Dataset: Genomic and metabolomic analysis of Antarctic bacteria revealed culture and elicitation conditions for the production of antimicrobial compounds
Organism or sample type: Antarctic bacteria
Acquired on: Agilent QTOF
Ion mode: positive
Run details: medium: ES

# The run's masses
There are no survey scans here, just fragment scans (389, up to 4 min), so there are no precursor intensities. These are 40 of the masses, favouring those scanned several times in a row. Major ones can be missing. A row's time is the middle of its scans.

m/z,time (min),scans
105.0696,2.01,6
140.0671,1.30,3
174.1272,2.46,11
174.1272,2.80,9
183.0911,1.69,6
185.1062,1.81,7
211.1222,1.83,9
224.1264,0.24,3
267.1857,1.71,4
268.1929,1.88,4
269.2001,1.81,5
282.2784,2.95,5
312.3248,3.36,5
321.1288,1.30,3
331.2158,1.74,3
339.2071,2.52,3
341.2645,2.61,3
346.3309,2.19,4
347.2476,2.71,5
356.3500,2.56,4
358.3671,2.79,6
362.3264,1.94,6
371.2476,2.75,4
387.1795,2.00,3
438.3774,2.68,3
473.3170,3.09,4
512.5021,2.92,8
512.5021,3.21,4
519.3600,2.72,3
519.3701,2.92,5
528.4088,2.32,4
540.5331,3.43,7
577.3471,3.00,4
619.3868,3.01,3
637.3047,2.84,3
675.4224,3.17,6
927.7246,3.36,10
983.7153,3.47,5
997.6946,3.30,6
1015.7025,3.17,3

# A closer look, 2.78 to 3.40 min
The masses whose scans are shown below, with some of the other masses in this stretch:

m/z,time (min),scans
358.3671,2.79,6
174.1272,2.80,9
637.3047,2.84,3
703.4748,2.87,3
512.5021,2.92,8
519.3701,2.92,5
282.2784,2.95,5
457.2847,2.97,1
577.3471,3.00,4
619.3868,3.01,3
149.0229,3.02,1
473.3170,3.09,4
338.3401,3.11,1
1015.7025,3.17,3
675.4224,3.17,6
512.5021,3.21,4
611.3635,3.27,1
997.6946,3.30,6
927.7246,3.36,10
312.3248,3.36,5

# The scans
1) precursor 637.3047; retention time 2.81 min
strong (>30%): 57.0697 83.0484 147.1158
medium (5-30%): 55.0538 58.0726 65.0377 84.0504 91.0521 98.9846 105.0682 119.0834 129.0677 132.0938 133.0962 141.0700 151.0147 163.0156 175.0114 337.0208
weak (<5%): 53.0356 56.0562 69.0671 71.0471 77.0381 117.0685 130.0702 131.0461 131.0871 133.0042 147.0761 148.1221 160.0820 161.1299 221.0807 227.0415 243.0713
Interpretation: Formula C23H46N6O13 ([M+Na]+), rings plus double bonds: 4. No structure assigned.
Fragment ions:
147.1158 = C11H15+
141.0700 = C11H9+
133.0962 = C5H13N2O2+
83.0484 = C5H7O+
65.0377 = C5H5+
57.0697 = C4H9+
55.0538 = C4H7+

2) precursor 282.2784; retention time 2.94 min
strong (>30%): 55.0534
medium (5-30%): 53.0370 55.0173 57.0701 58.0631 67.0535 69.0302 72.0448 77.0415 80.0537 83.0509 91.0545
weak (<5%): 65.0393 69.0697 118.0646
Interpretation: Likely formula C18H35NO ([M+H]+, ion C18H36NO+).
Fragment ions:
91.0545 = C7H7+
72.0448 = C3H6NO+
69.0697 = C5H9+
67.0535 = C5H7+
57.0701 = C4H9+
55.0534 = C4H7+
55.0173 = C3H3O+
53.0370 = C4H5+

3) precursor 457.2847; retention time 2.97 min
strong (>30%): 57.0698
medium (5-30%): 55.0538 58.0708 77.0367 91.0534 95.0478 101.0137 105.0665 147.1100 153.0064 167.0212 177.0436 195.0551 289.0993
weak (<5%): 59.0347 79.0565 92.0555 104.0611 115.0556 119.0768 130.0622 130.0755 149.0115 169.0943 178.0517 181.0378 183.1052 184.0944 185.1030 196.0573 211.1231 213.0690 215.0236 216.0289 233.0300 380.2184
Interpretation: Likely formula C28H41O3P ([M+H]+, ion C28H42O3P+). Likely class: Benzene and substituted derivatives.
Fragment ions:
289.0993 = C16H18O3P+
91.0534 = C7H7+
77.0367 = C6H5+
57.0698 = C4H9+
55.0538 = C4H7+

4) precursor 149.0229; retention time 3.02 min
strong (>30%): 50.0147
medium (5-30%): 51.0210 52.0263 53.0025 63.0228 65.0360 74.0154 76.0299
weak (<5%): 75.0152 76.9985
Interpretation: The ion is C8H5O3+.
Fragment ions:
63.0228 = C5H3+
53.0025 = C3HO+

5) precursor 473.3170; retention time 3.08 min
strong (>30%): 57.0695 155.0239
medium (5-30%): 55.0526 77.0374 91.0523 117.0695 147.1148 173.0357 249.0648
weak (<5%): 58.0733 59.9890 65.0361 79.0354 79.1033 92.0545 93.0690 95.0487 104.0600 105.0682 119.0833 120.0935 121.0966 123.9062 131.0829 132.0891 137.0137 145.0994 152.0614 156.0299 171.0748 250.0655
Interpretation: The ion is C29H46O3P+. Likely class: Benzene and substituted derivatives.
Fragment ions:
249.0648 = C13H14O3P+
173.0357 = C7H10O3P+
147.1148 = C11H15+
117.0695 = C9H9+
105.0682 = C8H9+
77.0374 = C6H5+
57.0695 = C4H9+
55.0526 = C4H7+

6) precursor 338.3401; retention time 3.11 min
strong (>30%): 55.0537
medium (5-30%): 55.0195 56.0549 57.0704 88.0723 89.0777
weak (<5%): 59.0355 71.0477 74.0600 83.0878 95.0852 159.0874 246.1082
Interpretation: The ion is C22H44NO+.
Fragment ions:
74.0600 = C3H8NO+
57.0704 = C4H9+
55.0537 = C4H7+

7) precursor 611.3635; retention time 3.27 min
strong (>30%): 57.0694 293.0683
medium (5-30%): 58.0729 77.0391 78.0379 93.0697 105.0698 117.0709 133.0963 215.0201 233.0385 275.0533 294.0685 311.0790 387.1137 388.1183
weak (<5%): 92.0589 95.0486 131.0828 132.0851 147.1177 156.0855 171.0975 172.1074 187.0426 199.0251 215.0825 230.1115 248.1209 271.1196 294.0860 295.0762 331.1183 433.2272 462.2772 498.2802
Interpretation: Likely formula C40H51O3P ([M+H]+, ion C40H52O3P+).
Chance of each structure for C40H51O3P [M+H]+:
CC(C)(C)c1ccc(OP(=O)(Oc2ccc(C(C)(C)C)cc2C(C)(C)C)c2ccc(-c3ccccc3)cc2)c(C(C)(C)C)c1, p=7%
CC(C)(C)c1ccc(OP(Oc2ccccc2-c2ccccc2)Oc2ccc(C(C)(C)C)cc2C(C)(C)C)c(C(C)(C)C)c1 (in silico), p=5%
CC(C)(C)c1ccc(OP(Oc2ccc(-c3ccccc3)cc2)Oc2ccc(C(C)(C)C)cc2C(C)(C)C)c(C(C)(C)C)c1 (in silico), p=3%
not listed, p=85%
Fragment ions:
387.1137 = C24H20O3P+
311.0790 = C18H16O3P+
147.1177 = C11H15+
117.0709 = C9H9+
105.0698 = C8H9+
93.0697 = C7H9+
77.0391 = C6H5+
57.0694 = C4H9+

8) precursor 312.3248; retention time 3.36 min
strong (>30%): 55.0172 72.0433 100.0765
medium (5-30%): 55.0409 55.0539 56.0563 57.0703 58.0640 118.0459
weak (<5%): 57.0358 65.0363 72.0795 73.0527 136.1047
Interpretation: Likely formula C20H41NO ([M+H]+, ion C20H42NO+).
Fragment ions:
100.0765 = C5H10NO+
72.0795 = C4H10N+
72.0433 = C3H6NO+
58.0640 = C3H8N+
57.0703 = C4H9+
55.0539 = C4H7+
55.0172 = C3H3O+

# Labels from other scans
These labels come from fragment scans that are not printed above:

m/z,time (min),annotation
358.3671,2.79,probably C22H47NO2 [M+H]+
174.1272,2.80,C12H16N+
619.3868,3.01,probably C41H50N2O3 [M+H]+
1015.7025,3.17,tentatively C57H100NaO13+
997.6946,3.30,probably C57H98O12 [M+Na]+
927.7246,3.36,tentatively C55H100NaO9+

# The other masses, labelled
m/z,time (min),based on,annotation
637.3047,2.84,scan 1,probably C23H46N6O13 [M+Na]+
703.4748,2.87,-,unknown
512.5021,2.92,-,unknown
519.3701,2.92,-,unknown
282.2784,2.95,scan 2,probably C18H35NO [M+H]+
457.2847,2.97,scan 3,probably C28H41O3P [M+H]+
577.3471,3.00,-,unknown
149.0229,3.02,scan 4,C8H5O3+
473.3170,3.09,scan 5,C29H46O3P+
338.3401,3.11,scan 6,C22H44NO+
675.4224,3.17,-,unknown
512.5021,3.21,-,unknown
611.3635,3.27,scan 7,probably C40H51O3P [M+H]+
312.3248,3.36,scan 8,probably C20H41NO [M+H]+